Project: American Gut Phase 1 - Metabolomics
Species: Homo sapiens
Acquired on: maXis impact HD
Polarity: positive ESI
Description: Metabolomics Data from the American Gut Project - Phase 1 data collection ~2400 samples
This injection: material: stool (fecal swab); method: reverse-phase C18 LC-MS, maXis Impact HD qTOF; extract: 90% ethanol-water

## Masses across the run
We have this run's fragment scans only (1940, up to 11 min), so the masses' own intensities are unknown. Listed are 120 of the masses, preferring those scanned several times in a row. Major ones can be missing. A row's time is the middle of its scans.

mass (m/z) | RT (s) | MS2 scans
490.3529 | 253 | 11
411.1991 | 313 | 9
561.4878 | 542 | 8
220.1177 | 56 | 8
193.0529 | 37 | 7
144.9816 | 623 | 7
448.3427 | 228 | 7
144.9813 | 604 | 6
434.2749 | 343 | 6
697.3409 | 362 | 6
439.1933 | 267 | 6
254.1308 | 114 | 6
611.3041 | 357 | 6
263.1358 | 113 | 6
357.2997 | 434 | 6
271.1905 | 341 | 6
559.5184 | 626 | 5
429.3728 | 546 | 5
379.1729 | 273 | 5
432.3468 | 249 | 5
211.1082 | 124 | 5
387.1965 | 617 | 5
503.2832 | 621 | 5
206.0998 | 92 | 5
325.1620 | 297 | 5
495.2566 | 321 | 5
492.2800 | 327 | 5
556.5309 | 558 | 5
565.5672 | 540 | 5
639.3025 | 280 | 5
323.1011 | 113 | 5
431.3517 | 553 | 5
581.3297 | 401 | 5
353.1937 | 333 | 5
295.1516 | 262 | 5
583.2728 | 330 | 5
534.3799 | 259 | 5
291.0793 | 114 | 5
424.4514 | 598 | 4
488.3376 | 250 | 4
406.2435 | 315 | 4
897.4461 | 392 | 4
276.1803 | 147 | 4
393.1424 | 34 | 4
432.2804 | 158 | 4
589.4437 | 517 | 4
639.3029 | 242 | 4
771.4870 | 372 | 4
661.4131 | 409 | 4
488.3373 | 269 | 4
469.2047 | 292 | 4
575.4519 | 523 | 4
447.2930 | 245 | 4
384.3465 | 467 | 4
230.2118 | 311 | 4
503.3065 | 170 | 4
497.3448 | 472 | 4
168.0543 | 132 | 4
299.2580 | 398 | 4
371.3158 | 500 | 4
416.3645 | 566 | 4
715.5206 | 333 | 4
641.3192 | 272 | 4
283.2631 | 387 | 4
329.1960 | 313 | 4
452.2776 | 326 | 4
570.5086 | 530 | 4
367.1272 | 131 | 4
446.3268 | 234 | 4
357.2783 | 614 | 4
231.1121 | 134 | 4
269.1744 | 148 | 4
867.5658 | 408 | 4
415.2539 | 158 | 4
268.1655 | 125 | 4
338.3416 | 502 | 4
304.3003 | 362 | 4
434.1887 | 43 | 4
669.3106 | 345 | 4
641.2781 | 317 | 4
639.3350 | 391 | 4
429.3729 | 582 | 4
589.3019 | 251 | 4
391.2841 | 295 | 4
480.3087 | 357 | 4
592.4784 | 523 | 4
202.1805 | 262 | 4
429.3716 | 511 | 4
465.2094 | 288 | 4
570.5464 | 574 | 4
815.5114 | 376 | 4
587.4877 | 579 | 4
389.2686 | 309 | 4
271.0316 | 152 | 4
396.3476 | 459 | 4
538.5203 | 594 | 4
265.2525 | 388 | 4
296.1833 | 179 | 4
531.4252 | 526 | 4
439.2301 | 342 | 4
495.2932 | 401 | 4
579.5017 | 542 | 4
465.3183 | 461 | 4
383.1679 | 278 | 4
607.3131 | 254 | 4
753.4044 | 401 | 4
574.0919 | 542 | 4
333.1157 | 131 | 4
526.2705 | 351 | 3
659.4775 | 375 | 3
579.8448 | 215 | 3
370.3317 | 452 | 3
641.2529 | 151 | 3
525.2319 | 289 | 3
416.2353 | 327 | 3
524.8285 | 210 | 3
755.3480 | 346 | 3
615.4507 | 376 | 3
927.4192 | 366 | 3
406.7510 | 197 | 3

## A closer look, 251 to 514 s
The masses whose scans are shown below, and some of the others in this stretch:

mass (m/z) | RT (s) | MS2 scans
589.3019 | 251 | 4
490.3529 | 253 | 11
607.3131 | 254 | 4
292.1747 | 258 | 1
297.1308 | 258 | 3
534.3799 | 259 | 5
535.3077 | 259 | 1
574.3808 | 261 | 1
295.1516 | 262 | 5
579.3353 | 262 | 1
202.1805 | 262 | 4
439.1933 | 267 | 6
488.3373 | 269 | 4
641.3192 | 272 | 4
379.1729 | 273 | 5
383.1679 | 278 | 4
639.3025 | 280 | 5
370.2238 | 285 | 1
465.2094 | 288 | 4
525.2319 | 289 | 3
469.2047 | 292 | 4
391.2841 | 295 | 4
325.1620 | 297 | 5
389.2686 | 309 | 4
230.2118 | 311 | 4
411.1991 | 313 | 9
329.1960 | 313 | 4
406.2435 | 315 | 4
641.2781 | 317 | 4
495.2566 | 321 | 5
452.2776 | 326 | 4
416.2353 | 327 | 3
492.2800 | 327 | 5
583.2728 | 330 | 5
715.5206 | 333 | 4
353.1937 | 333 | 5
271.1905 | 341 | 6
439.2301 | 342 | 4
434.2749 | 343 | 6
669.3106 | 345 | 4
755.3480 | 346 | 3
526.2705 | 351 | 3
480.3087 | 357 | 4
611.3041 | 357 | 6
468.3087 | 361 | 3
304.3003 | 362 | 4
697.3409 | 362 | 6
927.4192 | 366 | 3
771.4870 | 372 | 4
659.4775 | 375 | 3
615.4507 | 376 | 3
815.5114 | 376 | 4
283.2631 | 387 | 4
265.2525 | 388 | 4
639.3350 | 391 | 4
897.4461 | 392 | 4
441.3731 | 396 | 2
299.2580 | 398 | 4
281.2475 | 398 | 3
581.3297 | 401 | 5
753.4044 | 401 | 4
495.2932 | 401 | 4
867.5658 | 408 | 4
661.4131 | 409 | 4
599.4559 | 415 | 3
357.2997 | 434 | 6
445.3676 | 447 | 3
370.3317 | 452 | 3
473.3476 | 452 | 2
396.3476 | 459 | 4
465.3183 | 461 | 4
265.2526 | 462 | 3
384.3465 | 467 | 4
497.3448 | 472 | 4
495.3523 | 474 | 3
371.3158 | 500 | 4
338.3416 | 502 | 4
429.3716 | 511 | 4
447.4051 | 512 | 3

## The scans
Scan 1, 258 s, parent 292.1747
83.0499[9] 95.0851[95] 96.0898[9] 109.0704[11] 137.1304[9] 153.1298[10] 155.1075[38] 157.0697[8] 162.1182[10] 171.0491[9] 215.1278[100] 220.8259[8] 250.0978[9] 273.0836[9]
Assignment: C13H26NO6+; most likely C13H22O6 as [M+NH4]+. No structure assigned. Another ion of the same compound would help confirm this. Confidence 0.85.
Annotated peaks: 215.1278 = C11H19O4+ (C2H7NO2 lost); 155.1075 = C9H15O2+; 95.0851 = C7H11+; 83.0499 = C5H7O+

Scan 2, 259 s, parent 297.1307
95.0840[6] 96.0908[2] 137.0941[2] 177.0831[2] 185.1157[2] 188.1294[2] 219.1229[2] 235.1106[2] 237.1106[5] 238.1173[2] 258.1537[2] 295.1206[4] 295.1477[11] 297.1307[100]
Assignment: Elutes with scan 1, and together they fit one molecule, C13H22O6, as [M+NH4]+ there and [M+Na]+ here. So this ion is probably C13H22NaO6+.

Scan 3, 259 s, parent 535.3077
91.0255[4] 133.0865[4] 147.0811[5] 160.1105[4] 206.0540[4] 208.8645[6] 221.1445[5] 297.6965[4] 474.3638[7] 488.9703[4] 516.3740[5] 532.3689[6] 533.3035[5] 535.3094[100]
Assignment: Ion formula probably C24H48NaO11+. Another ion of the same compound would help confirm this.

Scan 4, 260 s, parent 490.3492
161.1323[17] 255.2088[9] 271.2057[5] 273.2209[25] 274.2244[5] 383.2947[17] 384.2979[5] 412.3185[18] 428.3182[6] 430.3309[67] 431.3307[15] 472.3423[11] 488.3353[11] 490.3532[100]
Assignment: Small ions: 161.1323 C12H17+. Formula: undetermined. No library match.

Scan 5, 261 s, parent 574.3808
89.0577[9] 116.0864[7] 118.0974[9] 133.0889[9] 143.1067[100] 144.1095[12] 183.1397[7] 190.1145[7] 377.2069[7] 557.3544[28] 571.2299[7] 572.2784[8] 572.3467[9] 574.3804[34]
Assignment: Ion formula C26H56NO12+; adduct and structure open. This scan alone may not settle the call. Confidence 0.94.
Annotated peaks: 574.3804 = precursor; 557.3544 = C26H53O12+ (NH3 lost); 143.1067 = C8H15O2+

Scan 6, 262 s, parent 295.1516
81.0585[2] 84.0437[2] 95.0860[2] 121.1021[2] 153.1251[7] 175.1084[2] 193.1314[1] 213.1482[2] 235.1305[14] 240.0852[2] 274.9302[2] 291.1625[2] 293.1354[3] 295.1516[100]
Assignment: C14H24NaO5+; most likely C14H24O5 as [M+Na]+. No structure assigned. Confidence 0.75.
Possible structures for C14H24O5 [M+Na]+ (probability): CC(=O)OC1CC(C(C)(C)O)C(OC(C)=O)CC1C 0.06; CC(=O)OCC(C)(OC(C)=O)C1CCC(CO)CC1 (in silico) 0.05; CC(=O)OC(C=C(C)C)C(C)(C)C(CO)OC(C)=O (in silico) 0.03; none of these 0.86
Annotated peaks: 295.1516 = precursor; 235.1305 = C12H20NaO3+ (C2H4O2 lost); 213.1482 = C12H21O3+ (C2H3NaO2 lost); 175.1084 = C10H16NaO+; 153.1251 = C8H18NaO+; 121.1021 = C9H13+; 95.0860 = C7H11+

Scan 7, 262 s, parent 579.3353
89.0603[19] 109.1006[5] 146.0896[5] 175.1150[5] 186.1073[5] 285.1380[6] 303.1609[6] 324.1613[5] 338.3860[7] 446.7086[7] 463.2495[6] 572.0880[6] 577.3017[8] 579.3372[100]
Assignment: Ion formula C26H52NaO12+; adduct and structure open. Another ion of the same compound would help confirm this.

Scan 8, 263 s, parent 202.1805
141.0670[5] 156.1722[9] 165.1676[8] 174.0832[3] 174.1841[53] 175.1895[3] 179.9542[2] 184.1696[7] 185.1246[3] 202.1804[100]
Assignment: Ion formula C11H24NO2+; adduct and structure open. This scan alone may not settle the call.

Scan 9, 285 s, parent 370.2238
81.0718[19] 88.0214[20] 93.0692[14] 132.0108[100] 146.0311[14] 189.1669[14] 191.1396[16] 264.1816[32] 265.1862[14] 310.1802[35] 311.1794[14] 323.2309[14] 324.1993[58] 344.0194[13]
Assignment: Small ions: 93.0692 C7H9+. Formula: undetermined. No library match.

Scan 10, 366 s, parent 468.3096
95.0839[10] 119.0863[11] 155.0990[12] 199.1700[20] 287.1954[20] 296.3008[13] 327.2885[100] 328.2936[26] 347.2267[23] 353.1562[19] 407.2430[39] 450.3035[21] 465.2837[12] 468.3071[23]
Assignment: Lipid: LPE 17:0 (C22H46NO7P, [M+H]+).
Annotated peaks: 468.3071 = precursor; 327.2885 = C20H39O3+; 199.1700 = C12H23O2+; 119.0863 = C9H11+

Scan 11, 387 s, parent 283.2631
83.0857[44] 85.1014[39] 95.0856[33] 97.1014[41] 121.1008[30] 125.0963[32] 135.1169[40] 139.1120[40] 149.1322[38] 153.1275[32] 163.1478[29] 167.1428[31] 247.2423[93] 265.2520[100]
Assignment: Ion formula C18H35O2+; adduct and structure open. Confidence 1.00.
Annotated peaks: 265.2520 = C18H33O+ (H2O lost); 247.2423 = C18H31+ (2 H2O lost); 167.1428 = C11H19O+; 153.1275 = C10H17O+; 149.1322 = C11H17+; 139.1120 = C9H15O+; 135.1169 = C10H15+; 125.0963 = C8H13O+; 121.1008 = C9H13+; 97.1014 = C7H13+; 95.0856 = C7H11+; 85.1014 = C6H13+; 83.0857 = C6H11+

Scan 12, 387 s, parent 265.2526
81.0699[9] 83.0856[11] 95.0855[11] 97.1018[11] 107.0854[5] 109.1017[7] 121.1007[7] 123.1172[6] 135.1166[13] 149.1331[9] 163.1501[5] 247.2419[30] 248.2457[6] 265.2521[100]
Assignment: Ion formula C18H33O+; adduct and structure open. Confidence 1.00. Likely class: Fatty Acyls.
Annotated peaks: 265.2521 = precursor; 247.2419 = C18H31+ (H2O lost); 149.1331 = C11H17+; 135.1166 = C10H15+; 123.1172 = C9H15+; 121.1007 = C9H13+; 109.1017 = C8H13+; 107.0854 = C8H11+; 97.1018 = C7H13+; 95.0855 = C7H11+; 83.0856 = C6H11+; 81.0699 = C6H9+

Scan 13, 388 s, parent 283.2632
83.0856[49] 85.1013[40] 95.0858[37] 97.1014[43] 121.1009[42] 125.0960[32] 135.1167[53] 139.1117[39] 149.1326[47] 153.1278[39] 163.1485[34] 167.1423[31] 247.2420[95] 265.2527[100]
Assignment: Ion formula C18H35O2+; adduct and structure open. Confidence 1.00.
Annotated peaks: 265.2527 = C18H33O+ (H2O lost); 247.2420 = C18H31+ (2 H2O lost); 167.1423 = C11H19O+; 153.1278 = C10H17O+; 149.1326 = C11H17+; 139.1117 = C9H15O+; 135.1167 = C10H15+; 125.0960 = C8H13O+; 121.1009 = C9H13+; 97.1014 = C7H13+; 95.0858 = C7H11+; 85.1013 = C6H13+; 83.0856 = C6H11+

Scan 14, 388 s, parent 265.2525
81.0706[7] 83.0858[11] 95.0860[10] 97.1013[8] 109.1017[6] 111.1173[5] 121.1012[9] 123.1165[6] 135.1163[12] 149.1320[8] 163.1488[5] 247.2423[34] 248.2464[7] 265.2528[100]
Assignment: Ion formula C18H33O+; adduct and structure open. Confidence 1.00. Likely class: Fatty Acyls.
Annotated peaks: 265.2528 = precursor; 247.2423 = C18H31+ (H2O lost); 163.1488 = C12H19+; 149.1320 = C11H17+; 135.1163 = C10H15+; 123.1165 = C9H15+; 121.1012 = C9H13+; 111.1173 = C8H15+; 109.1017 = C8H13+; 97.1013 = C7H13+; 95.0860 = C7H11+; 83.0858 = C6H11+; 81.0706 = C6H9+

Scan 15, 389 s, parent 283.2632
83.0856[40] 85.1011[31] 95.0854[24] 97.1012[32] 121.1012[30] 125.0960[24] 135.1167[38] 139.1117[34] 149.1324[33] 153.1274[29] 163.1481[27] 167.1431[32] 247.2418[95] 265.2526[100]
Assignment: Ion formula C18H35O2+; adduct and structure open. Confidence 1.00.
Annotated peaks: 265.2526 = C18H33O+ (H2O lost); 247.2418 = C18H31+ (2 H2O lost); 167.1431 = C11H19O+; 153.1274 = C10H17O+; 149.1324 = C11H17+; 139.1117 = C9H15O+; 135.1167 = C10H15+; 125.0960 = C8H13O+; 121.1012 = C9H13+; 97.1012 = C7H13+; 95.0854 = C7H11+; 85.1011 = C6H13+; 83.0856 = C6H11+

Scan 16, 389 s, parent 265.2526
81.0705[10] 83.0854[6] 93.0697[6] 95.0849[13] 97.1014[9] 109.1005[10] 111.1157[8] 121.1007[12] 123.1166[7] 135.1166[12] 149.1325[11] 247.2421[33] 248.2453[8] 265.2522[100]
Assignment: Ion formula C18H33O+; adduct and structure open. Confidence 1.00. Likely class: Fatty Acyls.
Annotated peaks: 265.2522 = precursor; 247.2421 = C18H31+ (H2O lost); 149.1325 = C11H17+; 135.1166 = C10H15+; 123.1166 = C9H15+; 121.1007 = C9H13+; 109.1005 = C8H13+; 97.1014 = C7H13+; 95.0849 = C7H11+; 93.0697 = C7H9+; 83.0854 = C6H11+; 81.0705 = C6H9+

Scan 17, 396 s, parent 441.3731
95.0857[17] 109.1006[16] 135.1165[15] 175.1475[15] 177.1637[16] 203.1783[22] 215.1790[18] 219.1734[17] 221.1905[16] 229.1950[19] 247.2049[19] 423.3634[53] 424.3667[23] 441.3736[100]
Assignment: Ion formula C30H49O2+; adduct and structure open. Confidence 1.00. Likely class: Prenol lipids.
Annotated peaks: 441.3736 = precursor; 423.3634 = C30H47O+ (H2O lost); 247.2049 = C17H27O+; 229.1950 = C17H25+; 221.1905 = C15H25O+; 219.1734 = C15H23O+; 215.1790 = C16H23+; 177.1637 = C13H21+; 175.1475 = C13H19+; 135.1165 = C10H15+; 109.1006 = C8H13+; 95.0857 = C7H11+

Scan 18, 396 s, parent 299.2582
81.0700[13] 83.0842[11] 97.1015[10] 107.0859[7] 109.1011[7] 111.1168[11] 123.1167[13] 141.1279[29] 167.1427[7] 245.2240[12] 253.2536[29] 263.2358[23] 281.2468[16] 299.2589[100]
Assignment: Ion formula C18H35O3+; adduct and structure open. Confidence 1.00.
Annotated peaks: 299.2589 = precursor; 281.2468 = C18H33O2+ (H2O lost); 263.2358 = C18H31O+ (2 H2O lost); 253.2536 = C17H33O+ (CH2O2 lost); 167.1427 = C11H19O+; 141.1279 = C9H17O+; 123.1167 = C9H15+; 111.1168 = C8H15+; 109.1011 = C8H13+; 107.0859 = C8H11+; 97.1015 = C7H13+; 81.0700 = C6H9+

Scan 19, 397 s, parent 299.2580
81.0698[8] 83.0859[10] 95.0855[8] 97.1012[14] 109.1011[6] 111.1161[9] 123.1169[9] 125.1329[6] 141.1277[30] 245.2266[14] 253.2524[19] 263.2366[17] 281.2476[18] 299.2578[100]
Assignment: Ion formula C18H35O3+; adduct and structure open. Confidence 1.00. Likely class: Fatty Acyls.
Annotated peaks: 299.2578 = precursor; 281.2476 = C18H33O2+ (H2O lost); 263.2366 = C18H31O+ (2 H2O lost); 253.2524 = C17H33O+ (CH2O2 lost); 245.2266 = C18H29+ (3 H2O lost); 141.1277 = C9H17O+; 125.1329 = C9H17+; 123.1169 = C9H15+; 111.1161 = C8H15+; 109.1011 = C8H13+; 97.1012 = C7H13+; 95.0855 = C7H11+; 83.0859 = C6H11+; 81.0698 = C6H9+

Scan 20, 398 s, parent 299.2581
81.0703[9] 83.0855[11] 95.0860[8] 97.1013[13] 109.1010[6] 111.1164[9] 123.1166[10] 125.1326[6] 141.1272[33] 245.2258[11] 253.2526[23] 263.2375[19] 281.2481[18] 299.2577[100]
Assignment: Ion formula C18H35O3+; adduct and structure open. Confidence 1.00. Likely class: Fatty Acyls.
Annotated peaks: 299.2577 = precursor; 281.2481 = C18H33O2+ (H2O lost); 263.2375 = C18H31O+ (2 H2O lost); 253.2526 = C17H33O+ (CH2O2 lost); 245.2258 = C18H29+ (3 H2O lost); 141.1272 = C9H17O+; 125.1326 = C9H17+; 123.1166 = C9H15+; 111.1164 = C8H15+; 109.1010 = C8H13+; 97.1013 = C7H13+; 95.0860 = C7H11+; 83.0855 = C6H11+; 81.0703 = C6H9+

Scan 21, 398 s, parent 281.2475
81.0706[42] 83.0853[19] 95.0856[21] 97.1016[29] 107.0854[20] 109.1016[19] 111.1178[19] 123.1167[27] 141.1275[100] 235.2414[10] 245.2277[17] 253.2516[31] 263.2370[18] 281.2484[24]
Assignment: Ion formula C18H33O2+; adduct and structure open. Confidence 1.00.
Annotated peaks: 281.2484 = precursor; 263.2370 = C18H31O+ (H2O lost); 253.2516 = C17H33O+ (CO lost); 235.2414 = C17H31+ (CH2O2 lost); 141.1275 = C9H17O+; 123.1167 = C9H15+; 111.1178 = C8H15+; 109.1016 = C8H13+; 107.0854 = C8H11+; 97.1016 = C7H13+; 95.0856 = C7H11+; 83.0853 = C6H11+; 81.0706 = C6H9+

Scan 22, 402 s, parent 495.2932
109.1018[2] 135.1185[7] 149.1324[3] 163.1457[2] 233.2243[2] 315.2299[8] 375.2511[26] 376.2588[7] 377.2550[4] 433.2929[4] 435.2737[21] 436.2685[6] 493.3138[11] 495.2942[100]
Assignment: C25H44NaO8+; most likely C25H44O8 as [M+Na]+. No structure assigned. Confidence 0.93. Likely class: Carboxylic acids and derivatives.
Annotated peaks: 495.2942 = precursor; 435.2737 = C25H39O6+; 433.2929 = C24H42NaO5+ (CH2O3 lost); 375.2511 = C21H36NaO4+; 315.2299 = C19H32NaO2+; 149.1324 = C11H17+; 109.1018 = C8H13+

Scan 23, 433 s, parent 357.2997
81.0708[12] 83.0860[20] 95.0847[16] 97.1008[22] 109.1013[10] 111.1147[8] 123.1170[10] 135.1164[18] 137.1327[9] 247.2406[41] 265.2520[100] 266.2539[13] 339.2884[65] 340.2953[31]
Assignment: C21H41O4+; most likely C21H40O4 as [M+H]+. No structure assigned. Confidence 0.97. Likely class: Glycerolipids.
Annotated peaks: 339.2884 = C21H39O3+ (H2O lost); 265.2520 = C18H33O+ (C3H8O3 lost); 137.1327 = C10H17+; 135.1164 = C10H15+; 123.1170 = C9H15+; 109.1013 = C8H13+; 97.1008 = C7H13+; 95.0847 = C7H11+; 83.0860 = C6H11+; 81.0708 = C6H9+

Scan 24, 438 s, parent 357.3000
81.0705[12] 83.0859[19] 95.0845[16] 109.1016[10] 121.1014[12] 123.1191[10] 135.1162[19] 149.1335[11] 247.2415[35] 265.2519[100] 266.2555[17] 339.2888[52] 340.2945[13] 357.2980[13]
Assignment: MG 18:1, C21H40O4, [M+H]+ (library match). Double-bond position and branching are not determined. Compound class: monoacylglycerol.
Annotated peaks: 357.2980 = precursor; 339.2888 = C21H39O3+ (H2O lost); 265.2519 = C18H33O+ (C3H8O3 lost); 247.2415 = C18H31+; 135.1162 = C10H15+; 121.1014 = C9H13+; 109.1016 = C8H13+; 95.0845 = C7H11+; 83.0859 = C6H11+; 81.0705 = C6H9+

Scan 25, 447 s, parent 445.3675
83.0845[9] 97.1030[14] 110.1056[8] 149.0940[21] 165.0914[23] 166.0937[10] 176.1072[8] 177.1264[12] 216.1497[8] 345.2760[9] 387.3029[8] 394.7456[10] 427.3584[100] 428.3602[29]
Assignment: Ion formula C29H49O3+; adduct and structure open. Confidence 0.95.
Annotated peaks: 427.3584 = C29H47O2+ (H2O lost); 177.1264 = C12H17O+; 165.0914 = C10H13O2+

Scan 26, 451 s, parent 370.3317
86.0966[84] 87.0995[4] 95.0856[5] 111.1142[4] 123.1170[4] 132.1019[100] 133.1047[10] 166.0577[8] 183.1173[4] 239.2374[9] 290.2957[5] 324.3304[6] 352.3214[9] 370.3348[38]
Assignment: C22H44NO3+; most likely C22H43NO3 as [M+H]+. No structure assigned. Confidence 0.98. Likely class: Carboxylic acids and derivatives.
Possible structures for C22H43NO3 [M+H]+ (probability): Leu-C16:0, CCCCCCCCCCCCCCCC(=O)NC(CC(C)C)C(=O)O 0.40; N-Palmitoyl isoleucine, CCCCCCCCCCCCCCCC(=O)NC(C(=O)O)C(C)CC 0.15; none of these 0.45
Annotated peaks: 370.3348 = precursor; 352.3214 = C22H42NO2+ (H2O lost); 239.2374 = C16H31O+; 132.1019 = C6H14NO2+; 123.1170 = C9H15+; 95.0856 = C7H11+; 86.0966 = C5H12N+

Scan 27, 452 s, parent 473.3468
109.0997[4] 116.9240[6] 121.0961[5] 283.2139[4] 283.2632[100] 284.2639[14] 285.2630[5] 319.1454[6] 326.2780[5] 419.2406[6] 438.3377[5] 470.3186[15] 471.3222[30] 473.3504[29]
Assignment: Ion formula C26H49O7+; adduct and structure open. Another ion of the same compound would help confirm this. Confidence 0.90.
Annotated peaks: 473.3504 = precursor; 283.2632 = C18H35O2+

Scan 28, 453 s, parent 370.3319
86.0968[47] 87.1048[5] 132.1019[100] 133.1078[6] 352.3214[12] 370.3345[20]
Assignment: C22H44NO3+; most likely C22H43NO3 as [M+H]+. No structure assigned. Confidence 0.97. Likely class: Carboxylic acids and derivatives.
Possible structures for C22H43NO3 [M+H]+ (probability): Leu-C16:0, CCCCCCCCCCCCCCCC(=O)NC(CC(C)C)C(=O)O 0.39; N-Palmitoyl isoleucine, CCCCCCCCCCCCCCCC(=O)NC(C(=O)O)C(C)CC 0.15; none of these 0.46
Annotated peaks: 370.3345 = precursor; 352.3214 = C22H42NO2+ (H2O lost); 132.1019 = C6H14NO2+; 86.0968 = C5H12N+

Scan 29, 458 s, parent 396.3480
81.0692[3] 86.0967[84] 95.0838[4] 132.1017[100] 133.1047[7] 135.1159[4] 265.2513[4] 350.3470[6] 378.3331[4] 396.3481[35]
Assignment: FA 18:1 amide of leucine, C24H45NO3, [M+H]+ (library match). Belongs to N-acyl amide.
Annotated peaks: 396.3481 = precursor; 135.1159 = C10H15+; 132.1017 = C6H14NO2+; 86.0967 = C5H12N+; 81.0692 = C6H9+

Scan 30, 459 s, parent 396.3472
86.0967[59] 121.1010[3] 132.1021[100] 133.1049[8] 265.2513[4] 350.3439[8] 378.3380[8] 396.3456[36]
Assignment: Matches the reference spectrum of FA 18:1 amide of leucine: C24H45NO3, ion [M+H]+. The chain is known only by its carbons and double bonds. Compound class: N-acyl amide.
Annotated peaks: 396.3456 = precursor; 378.3380 = C24H44NO2+ (H2O lost); 132.1021 = C6H14NO2+; 86.0967 = C5H12N+

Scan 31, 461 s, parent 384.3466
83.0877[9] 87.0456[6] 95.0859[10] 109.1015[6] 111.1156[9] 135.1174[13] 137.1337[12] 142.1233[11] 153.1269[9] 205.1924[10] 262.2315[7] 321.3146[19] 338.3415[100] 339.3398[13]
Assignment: Ion formula C23H46NO3+; adduct and structure open. Confidence 0.97.
Annotated peaks: 338.3415 = C22H44NO+ (CH2O2 lost); 321.3146 = C22H41O+ (CH5NO2 lost); 153.1269 = C10H17O+; 142.1233 = C8H16NO+; 135.1174 = C10H15+; 109.1015 = C8H13+; 95.0859 = C7H11+

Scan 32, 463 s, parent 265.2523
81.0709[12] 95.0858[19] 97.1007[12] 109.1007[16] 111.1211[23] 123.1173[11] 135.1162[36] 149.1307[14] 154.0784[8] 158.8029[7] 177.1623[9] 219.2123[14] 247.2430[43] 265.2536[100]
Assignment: Ion formula C18H33O+; adduct and structure open. Confidence 1.00.
Annotated peaks: 265.2536 = precursor; 247.2430 = C18H31+ (H2O lost); 135.1162 = C10H15+; 123.1173 = C9H15+; 109.1007 = C8H13+; 97.1007 = C7H13+; 95.0858 = C7H11+

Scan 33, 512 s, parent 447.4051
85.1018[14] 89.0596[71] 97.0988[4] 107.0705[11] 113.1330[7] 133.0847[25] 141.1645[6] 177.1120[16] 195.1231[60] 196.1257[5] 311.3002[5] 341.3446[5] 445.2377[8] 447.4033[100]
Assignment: C26H55O5+; most likely C26H54O5 as [M+H]+. No structure assigned. Confidence 0.93.
Possible structures for C26H54O5 [M+H]+ (probability): 2-[2-[2-(2-octadecoxyethoxy)ethoxy]ethoxy]ethanol, CCCCCCCCCCCCCCCCCCOCCOCCOCCOCCO 0.49; none of these 0.51
Annotated peaks: 447.4033 = precursor; 195.1231 = C8H19O5+; 141.1645 = C10H21+; 113.1330 = C8H17+; 107.0705 = C4H11O3+; 85.1018 = C6H13+

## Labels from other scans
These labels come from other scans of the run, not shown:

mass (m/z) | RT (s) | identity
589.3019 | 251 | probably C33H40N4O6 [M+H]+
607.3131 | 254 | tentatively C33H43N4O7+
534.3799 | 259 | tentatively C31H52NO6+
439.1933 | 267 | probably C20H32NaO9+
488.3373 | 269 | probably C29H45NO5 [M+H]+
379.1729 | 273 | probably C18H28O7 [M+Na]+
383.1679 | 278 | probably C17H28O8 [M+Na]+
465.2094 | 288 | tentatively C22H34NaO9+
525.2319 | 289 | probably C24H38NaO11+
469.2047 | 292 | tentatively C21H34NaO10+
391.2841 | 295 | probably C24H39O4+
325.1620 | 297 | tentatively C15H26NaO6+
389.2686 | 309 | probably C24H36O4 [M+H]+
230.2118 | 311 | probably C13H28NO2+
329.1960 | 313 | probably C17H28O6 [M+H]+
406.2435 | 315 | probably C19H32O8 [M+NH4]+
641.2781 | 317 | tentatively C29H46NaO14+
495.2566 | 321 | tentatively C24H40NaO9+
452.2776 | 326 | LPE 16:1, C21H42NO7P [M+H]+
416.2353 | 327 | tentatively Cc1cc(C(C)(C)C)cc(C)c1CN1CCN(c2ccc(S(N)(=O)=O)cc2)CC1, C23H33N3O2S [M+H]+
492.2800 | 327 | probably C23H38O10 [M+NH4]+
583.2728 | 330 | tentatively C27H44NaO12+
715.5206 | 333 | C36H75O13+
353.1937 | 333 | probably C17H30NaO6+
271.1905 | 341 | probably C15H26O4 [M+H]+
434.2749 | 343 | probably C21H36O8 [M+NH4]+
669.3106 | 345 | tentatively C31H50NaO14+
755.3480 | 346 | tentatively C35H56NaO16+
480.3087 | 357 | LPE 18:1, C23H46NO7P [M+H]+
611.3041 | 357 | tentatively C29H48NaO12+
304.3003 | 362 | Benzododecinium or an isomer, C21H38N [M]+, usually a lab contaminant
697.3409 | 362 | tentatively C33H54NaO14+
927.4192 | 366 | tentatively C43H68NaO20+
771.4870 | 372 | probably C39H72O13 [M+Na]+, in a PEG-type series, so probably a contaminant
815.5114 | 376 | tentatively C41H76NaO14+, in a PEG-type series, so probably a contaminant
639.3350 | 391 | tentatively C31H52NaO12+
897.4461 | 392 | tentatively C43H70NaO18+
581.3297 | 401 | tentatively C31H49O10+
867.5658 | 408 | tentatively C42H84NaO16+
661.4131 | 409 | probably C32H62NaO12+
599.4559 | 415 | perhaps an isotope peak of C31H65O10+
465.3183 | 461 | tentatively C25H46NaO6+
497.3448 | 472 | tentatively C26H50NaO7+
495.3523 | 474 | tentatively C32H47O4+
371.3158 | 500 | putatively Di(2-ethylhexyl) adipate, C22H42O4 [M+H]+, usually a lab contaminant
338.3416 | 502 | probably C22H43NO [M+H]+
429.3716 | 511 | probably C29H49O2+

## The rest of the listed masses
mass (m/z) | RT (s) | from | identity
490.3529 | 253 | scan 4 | no label
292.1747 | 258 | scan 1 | probably C13H22O6 [M+NH4]+
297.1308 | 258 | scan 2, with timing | probably [M+Na]+ of the molecule that gives 292.1747 (C13H22O6)
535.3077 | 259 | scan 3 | tentatively C24H48NaO11+
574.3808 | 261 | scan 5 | probably C26H56NO12+
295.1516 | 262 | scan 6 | probably C14H24O5 [M+Na]+
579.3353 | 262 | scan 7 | probably C26H52NaO12+
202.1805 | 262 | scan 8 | probably C11H24NO2+
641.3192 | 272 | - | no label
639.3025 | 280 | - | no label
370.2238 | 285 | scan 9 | no label
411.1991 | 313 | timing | probably [M+Na]+ of the molecule that gives 406.2435 (C19H32O8)
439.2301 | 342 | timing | probably [M+Na]+ of the molecule that gives 434.2749 (C21H36O8)
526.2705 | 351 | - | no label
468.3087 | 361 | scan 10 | LPE 17:0, C22H46NO7P [M+H]+
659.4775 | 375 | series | probably an ethoxylated polymer, in a series with steps of C2H4O
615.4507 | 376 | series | probably an ethoxylated polymer, in a series with steps of C2H4O
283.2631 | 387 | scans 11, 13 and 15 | C18H35O2+
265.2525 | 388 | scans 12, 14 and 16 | C18H33O+
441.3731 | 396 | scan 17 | C30H49O2+
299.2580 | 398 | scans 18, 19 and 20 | C18H35O3+
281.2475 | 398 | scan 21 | C18H33O2+
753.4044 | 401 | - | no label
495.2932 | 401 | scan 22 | probably C25H44O8 [M+Na]+
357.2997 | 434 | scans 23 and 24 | putatively MG 18:1, C21H40O4 [M+H]+
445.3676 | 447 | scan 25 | C29H49O3+
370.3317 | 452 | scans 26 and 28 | probably C22H43NO3 [M+H]+
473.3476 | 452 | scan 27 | probably C26H49O7+
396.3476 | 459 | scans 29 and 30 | putatively FA 18:1 amide of leucine, C24H45NO3 [M+H]+
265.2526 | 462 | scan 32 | C18H33O+
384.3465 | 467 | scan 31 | C23H46NO3+
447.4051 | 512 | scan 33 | probably C26H54O5 [M+H]+

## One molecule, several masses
- At 258 s, 2 masses probably come from one molecule, C13H22O6: 292.1747 [M+NH4]+ and 297.1308 [M+Na]+.
- At 315 s, 2 masses probably come from one molecule, C19H32O8: 406.2435 [M+NH4]+ and 411.1991 [M+Na]+.
- At 343 s, 2 masses probably come from one molecule, C21H36O8: 434.2749 [M+NH4]+ and 439.2301 [M+Na]+.